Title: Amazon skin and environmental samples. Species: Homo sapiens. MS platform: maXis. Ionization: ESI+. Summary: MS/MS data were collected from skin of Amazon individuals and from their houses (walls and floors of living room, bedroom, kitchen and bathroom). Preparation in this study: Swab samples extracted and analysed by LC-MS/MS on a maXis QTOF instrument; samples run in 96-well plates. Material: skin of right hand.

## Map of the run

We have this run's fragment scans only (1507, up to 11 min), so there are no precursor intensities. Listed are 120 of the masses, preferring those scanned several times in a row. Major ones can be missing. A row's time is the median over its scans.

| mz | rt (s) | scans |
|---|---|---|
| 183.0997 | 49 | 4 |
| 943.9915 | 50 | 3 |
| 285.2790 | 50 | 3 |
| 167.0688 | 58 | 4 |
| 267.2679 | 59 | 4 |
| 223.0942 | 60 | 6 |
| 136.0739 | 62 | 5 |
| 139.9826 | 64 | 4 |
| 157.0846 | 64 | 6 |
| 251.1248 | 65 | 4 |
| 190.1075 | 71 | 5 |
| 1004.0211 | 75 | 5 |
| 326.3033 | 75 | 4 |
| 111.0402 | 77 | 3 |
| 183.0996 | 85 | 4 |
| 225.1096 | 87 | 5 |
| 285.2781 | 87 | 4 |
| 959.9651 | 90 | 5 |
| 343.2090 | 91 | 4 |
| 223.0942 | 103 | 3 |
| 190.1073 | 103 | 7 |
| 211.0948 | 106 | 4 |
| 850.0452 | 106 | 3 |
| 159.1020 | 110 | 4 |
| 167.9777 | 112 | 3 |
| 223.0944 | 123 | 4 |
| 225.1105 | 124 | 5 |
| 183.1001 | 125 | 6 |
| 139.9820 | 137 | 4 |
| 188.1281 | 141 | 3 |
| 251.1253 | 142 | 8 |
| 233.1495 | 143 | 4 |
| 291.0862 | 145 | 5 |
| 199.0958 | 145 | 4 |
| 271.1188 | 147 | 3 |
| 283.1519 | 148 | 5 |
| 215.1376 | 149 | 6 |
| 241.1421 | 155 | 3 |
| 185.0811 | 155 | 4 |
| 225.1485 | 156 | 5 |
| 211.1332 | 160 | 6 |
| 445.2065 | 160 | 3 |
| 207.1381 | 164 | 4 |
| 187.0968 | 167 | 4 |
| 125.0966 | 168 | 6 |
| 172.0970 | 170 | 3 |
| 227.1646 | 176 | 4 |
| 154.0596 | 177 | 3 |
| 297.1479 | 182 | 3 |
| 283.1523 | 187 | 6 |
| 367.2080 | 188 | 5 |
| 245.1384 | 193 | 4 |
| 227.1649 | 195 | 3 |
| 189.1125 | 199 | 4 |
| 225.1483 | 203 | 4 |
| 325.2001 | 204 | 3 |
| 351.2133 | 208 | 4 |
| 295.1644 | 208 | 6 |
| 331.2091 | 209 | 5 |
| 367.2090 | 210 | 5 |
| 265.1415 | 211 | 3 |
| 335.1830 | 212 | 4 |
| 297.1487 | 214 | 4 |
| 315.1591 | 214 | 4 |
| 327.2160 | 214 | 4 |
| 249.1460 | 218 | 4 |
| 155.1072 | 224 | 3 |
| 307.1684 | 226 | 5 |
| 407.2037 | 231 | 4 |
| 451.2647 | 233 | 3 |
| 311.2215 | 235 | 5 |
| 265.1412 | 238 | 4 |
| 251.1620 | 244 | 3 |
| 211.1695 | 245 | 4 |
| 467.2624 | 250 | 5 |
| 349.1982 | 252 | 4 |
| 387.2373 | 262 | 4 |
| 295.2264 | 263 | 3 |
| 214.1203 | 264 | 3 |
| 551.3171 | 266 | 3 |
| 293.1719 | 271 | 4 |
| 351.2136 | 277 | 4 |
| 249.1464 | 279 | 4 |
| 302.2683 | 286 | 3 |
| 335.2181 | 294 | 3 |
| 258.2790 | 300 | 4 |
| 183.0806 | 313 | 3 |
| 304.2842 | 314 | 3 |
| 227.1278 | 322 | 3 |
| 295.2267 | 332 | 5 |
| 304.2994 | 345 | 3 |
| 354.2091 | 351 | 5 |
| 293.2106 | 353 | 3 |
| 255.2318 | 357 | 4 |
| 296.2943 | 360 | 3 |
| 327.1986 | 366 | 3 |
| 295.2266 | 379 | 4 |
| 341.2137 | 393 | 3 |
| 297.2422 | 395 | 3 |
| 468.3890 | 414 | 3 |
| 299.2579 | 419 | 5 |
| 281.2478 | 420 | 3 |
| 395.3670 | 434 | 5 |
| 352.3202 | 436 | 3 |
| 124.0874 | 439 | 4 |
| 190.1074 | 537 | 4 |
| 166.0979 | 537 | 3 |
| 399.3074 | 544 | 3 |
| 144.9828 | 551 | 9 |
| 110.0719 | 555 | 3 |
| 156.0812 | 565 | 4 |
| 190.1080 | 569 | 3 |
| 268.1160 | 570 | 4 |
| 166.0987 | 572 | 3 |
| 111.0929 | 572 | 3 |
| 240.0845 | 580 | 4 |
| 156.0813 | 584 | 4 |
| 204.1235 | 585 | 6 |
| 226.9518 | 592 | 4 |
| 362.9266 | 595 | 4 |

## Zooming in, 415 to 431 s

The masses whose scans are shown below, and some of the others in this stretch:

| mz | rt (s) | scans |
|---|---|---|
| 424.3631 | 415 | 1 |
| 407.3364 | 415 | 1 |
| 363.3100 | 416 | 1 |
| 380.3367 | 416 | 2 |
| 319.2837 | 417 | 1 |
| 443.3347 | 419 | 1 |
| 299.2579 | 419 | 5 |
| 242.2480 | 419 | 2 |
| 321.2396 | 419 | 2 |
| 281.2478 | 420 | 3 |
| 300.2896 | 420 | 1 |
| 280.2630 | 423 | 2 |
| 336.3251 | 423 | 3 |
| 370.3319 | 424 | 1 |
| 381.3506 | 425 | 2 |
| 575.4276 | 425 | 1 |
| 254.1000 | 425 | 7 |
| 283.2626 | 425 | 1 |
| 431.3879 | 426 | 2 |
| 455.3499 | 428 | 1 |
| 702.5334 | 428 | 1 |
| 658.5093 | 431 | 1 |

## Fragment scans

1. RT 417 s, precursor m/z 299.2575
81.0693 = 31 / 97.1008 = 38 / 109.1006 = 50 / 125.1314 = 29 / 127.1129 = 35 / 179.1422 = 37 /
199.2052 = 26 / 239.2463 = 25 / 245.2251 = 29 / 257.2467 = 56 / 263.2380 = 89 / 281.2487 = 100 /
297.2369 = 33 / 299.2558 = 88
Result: C18H35O3+; most likely C18H34O3 as [M+H]+. No structure assigned.

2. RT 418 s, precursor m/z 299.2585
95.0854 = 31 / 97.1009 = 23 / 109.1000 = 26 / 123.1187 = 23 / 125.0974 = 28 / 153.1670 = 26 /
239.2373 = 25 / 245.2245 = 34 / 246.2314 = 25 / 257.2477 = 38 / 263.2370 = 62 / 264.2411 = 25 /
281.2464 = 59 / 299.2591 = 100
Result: C18H35O3+; most likely C18H34O3 as [M+H]+. No structure assigned.

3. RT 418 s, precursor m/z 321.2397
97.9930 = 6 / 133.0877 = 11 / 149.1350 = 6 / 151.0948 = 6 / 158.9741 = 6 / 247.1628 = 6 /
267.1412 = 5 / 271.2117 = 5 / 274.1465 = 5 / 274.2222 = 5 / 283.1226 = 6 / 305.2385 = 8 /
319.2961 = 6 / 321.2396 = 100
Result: Comes out with scan 1, and the two masses fit one molecule, C18H34O3, as [M+H]+ there and [M+Na]+ here. The ion is then C18H34NaO3+.

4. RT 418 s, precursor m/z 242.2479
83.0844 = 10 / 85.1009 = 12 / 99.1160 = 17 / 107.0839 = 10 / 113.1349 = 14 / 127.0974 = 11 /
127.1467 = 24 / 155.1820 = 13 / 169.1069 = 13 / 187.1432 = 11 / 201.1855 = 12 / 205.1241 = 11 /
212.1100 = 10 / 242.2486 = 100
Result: Best ion formula, uncertain: C15H32NO+.

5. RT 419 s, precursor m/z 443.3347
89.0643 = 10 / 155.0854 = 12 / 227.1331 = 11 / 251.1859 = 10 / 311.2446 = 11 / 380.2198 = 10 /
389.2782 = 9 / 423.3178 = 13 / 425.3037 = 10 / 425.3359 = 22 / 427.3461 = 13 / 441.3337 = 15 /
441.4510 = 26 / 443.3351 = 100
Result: Best ion formula, uncertain: C23H48NaO6+. This ion alone may not settle the call.

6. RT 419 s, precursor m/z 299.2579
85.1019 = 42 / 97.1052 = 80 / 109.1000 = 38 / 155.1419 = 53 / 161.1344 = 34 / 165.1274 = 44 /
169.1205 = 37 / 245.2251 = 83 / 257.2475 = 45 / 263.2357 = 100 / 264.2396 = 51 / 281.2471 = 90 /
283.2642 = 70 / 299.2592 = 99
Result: Ion formula C18H35O3+; adduct and structure open. Some main peaks are unassigned, so the spectrum may be mixed.

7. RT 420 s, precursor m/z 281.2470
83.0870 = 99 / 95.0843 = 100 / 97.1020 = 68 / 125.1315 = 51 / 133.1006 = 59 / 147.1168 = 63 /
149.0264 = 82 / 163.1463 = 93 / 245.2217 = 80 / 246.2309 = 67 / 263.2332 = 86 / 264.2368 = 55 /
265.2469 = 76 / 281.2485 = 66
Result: Ion formula C18H33O2+; adduct and structure open. Some main peaks are unassigned, so the spectrum may be mixed.

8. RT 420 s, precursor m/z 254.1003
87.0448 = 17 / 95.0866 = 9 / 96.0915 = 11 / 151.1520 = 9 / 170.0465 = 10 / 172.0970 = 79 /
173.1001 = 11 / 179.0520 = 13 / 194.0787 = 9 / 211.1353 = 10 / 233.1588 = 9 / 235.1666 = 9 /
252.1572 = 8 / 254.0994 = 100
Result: Best ion formula, uncertain: C10H17NNaO5+.

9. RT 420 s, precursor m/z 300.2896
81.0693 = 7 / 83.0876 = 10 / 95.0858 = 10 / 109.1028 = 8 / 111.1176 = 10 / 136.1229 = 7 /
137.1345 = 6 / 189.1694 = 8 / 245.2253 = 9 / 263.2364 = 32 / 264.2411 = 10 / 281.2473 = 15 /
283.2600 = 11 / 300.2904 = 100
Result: Ion formula C18H38NO2+; adduct and structure open.

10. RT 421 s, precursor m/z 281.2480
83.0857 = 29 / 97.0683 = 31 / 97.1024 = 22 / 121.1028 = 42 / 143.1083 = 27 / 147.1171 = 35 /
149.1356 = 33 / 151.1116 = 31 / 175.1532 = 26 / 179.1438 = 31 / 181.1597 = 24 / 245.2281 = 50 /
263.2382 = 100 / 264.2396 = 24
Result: Ion formula C18H33O2+; adduct and structure open. A better scan would help confirm this.

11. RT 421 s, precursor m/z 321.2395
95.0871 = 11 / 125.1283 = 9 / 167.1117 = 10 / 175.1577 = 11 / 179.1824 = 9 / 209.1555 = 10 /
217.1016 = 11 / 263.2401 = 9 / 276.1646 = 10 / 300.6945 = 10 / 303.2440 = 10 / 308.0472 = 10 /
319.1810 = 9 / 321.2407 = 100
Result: Appears at about the same time as scan 1, and together they fit one molecule, C18H34O3, as [M+H]+ there and [M+Na]+ here. So this ion is probably C18H34NaO3+.

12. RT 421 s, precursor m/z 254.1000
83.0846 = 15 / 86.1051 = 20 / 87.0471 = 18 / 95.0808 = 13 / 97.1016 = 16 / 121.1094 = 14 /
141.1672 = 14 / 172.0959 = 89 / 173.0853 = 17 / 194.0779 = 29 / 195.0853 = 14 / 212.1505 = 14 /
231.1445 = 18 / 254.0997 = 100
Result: Best ion formula, uncertain: C10H17NNaO5+.

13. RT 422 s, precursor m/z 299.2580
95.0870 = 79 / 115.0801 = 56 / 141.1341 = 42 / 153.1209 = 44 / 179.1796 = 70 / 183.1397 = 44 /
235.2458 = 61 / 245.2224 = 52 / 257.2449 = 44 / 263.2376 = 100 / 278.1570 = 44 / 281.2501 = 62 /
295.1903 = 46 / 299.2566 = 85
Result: Ion formula C18H35O3+; adduct and structure open.

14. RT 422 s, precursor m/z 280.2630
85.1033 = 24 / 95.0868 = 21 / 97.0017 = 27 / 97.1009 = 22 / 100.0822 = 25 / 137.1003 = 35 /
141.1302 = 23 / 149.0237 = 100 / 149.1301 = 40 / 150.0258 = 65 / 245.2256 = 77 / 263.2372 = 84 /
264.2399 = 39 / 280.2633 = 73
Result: Best ion formula, uncertain: C18H34NO+. Some main peaks are unassigned, so the spectrum may be mixed.

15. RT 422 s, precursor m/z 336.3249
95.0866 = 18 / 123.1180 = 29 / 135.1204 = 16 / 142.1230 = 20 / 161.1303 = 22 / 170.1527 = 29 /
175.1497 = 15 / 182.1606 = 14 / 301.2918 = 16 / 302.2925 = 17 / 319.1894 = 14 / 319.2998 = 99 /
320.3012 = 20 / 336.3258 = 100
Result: Ion formula C22H42NO+; adduct and structure open. A better scan would help confirm this.

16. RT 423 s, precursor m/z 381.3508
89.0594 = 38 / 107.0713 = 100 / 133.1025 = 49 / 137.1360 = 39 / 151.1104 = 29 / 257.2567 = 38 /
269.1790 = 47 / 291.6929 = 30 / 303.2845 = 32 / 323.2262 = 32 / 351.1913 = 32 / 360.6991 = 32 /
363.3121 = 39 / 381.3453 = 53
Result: Low-mass fragments fit 107.0713 C4H11O3+, 89.0594 C4H9O2+. Possible markers: 89.0594 (polyethylene glycol unit).

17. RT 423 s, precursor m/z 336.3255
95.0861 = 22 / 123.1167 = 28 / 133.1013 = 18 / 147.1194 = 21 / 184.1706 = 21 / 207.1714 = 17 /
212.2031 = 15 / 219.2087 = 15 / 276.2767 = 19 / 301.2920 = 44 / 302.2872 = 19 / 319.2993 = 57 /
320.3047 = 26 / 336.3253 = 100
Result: Best ion formula, uncertain: C22H42NO+. A better scan would help confirm this.

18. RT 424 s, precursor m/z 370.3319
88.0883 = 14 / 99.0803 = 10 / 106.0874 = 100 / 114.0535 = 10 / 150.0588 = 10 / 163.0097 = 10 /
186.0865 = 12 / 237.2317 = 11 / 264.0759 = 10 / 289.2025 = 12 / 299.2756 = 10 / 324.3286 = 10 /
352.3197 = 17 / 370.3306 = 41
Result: Ion formula C22H44NO3+; adduct and structure open. A better scan would help confirm this.

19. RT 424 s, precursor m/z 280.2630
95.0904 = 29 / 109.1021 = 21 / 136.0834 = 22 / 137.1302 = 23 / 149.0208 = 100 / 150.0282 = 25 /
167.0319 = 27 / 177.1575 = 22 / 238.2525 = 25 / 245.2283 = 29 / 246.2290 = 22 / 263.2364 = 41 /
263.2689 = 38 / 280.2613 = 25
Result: Best ion formula, uncertain: C18H34NO+. Some main peaks are unassigned, so the spectrum may be mixed.

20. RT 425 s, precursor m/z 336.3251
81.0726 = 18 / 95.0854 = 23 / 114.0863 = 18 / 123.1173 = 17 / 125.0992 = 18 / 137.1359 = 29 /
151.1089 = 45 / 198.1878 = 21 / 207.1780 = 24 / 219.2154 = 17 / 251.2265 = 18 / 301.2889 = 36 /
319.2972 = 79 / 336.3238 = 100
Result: Best ion formula, uncertain: C22H42NO+. A better scan would help confirm this. Some main peaks are unassigned, so the spectrum may be mixed.

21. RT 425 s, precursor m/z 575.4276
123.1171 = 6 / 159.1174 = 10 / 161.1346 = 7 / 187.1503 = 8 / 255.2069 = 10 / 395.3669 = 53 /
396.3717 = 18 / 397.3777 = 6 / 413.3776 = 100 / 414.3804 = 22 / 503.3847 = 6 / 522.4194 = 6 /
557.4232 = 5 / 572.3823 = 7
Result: Best ion formula, uncertain: C35H59O6+. A better scan would help confirm this. Estimated probability 0.70.
Peak formulas, by exact mass: 557.4232: C35H57O5+ (H2O lost); 413.3776: C29H49O+ (C6H10O5 lost); 395.3669: C29H47+ (C6H12O6 lost); 159.1174: C12H15+; 123.1171: C9H15+

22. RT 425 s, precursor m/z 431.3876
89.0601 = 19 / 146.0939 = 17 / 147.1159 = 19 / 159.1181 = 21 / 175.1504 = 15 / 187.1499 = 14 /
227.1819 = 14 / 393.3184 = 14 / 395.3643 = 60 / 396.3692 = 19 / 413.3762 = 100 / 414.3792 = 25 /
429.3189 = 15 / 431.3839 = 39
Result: Ion formula C29H51O2+; adduct and structure open.

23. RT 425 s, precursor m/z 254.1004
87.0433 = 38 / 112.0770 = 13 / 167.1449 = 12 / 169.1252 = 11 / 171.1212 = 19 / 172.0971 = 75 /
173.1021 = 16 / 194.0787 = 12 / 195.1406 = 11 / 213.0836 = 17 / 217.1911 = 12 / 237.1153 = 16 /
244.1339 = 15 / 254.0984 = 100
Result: Best ion formula, uncertain: C10H17NNaO5+.

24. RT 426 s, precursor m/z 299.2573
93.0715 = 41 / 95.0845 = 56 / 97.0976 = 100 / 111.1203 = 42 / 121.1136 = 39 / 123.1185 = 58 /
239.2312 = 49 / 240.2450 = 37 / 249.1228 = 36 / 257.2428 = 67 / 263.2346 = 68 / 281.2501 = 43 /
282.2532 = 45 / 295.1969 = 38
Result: Ion formula C18H35O3+; adduct and structure open. A better scan would help confirm this. Some main peaks are unassigned, so the spectrum may be mixed.

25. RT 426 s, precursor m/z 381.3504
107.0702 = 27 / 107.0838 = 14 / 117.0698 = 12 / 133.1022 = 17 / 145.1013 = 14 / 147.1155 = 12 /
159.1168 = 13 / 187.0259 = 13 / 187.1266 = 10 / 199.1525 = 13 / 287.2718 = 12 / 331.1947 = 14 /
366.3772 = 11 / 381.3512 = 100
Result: Best ion formula, uncertain: C28H45+. A better scan would help confirm this.

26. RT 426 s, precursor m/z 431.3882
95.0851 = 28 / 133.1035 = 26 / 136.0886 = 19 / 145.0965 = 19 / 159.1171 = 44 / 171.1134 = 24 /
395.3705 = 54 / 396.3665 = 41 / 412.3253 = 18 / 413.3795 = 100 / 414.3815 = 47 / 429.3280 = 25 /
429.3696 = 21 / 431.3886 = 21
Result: Ion formula C29H51O2+; adduct and structure open.

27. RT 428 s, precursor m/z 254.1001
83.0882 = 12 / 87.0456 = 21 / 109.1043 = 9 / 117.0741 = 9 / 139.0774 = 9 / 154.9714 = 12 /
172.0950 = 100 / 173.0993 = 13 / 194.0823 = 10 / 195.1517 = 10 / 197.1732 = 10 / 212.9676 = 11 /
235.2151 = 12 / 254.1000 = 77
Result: [M+Na]+ of C10H17NO5; best candidate, uncertain: 2-[acetyl(2-acetyloxyethyl)amino]ethyl acetate, CC(=O)OCCN(CCOC(C)=O)C(C)=O. A better scan would help confirm this. Estimated probability 0.58.
Candidates for C10H17NO5 [M+Na]+, with the chance of each: 2-[acetyl(2-acetyloxyethyl)amino]ethyl acetate, CC(=O)OCCN(CCOC(C)=O)C(C)=O: 0.58; none of these: 0.42
Peak formulas, by exact mass: 254.1000: C10H17NNaO5+ precursor; 194.0823: C10H12NO3+; 172.0950: C6H15NNaO3+ (C4H2O2 lost)

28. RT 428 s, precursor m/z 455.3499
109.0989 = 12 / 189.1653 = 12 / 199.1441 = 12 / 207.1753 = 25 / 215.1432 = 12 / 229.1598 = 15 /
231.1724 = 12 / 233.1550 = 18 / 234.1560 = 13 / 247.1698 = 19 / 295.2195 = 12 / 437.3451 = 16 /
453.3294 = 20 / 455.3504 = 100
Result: Ion formula C30H47O3+; adduct and structure open. A better scan would help confirm this.

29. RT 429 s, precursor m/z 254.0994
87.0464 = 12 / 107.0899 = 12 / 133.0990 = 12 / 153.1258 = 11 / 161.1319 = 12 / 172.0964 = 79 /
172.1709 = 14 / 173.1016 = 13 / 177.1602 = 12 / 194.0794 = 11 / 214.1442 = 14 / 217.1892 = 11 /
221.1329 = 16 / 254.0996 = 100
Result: Best ion formula, uncertain: C10H17NNaO5+. A better scan would help confirm this.

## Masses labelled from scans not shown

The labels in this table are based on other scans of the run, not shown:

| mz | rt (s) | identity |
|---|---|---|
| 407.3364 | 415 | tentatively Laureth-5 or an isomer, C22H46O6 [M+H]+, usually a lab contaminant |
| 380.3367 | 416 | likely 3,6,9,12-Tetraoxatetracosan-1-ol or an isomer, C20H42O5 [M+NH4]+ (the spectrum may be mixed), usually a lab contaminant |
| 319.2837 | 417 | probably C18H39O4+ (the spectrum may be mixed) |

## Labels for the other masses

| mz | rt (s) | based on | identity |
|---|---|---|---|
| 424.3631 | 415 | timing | probably [M+NH4]+ of the molecule that gives 407.3364 (tentatively Laureth-5 or an isomer), usually a lab contaminant |
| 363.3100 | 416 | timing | probably [M+H]+ of the molecule that gives 380.3367 (likely 3,6,9,12-Tetraoxatetracosan-1-ol or an isomer), usually a lab contaminant |
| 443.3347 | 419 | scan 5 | tentatively C23H48NaO6+ |
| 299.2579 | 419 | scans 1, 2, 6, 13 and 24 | probably C18H34O3 [M+H]+ |
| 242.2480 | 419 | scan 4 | tentatively C15H32NO+ |
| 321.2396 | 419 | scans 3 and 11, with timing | probably [M+Na]+ of the molecule that gives 299.2579 (C18H34O3) |
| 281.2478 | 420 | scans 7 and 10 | probably C18H33O2+ (the spectrum may be mixed) |
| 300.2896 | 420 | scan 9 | probably C18H38NO2+ |
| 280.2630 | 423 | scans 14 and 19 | tentatively C18H34NO+ (the spectrum may be mixed) |
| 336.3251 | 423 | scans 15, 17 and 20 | probably C22H42NO+ |
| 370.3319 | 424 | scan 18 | probably C22H44NO3+ |
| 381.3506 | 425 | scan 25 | tentatively C28H45+ |
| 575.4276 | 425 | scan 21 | tentatively C35H59O6+ |
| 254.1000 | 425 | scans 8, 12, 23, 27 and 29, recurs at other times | tentatively 2-[acetyl(2-acetyloxyethyl)amino]ethyl acetate, C10H17NO5 [M+Na]+, usually a lab contaminant (perhaps background, or a peak's tail) |
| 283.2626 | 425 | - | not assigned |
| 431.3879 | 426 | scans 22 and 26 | probably C29H51O2+ |
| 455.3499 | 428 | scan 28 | probably C30H47O3+ |
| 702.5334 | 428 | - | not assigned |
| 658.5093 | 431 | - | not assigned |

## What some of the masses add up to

- At 415 s, 2 masses probably come from one molecule, tentatively Laureth-5 or an isomer (C22H46O6), usually a lab contaminant: 407.3364 [M+H]+ and 424.3631 [M+NH4]+.
- At 416 s, 2 masses probably come from one molecule, likely 3,6,9,12-Tetraoxatetracosan-1-ol or an isomer (C20H42O5), usually a lab contaminant: 380.3367 [M+NH4]+ and 363.3100 [M+H]+.
- At 419 s, 2 masses probably come from one molecule, C18H34O3: 299.2579 [M+H]+ and 321.2396 [M+Na]+.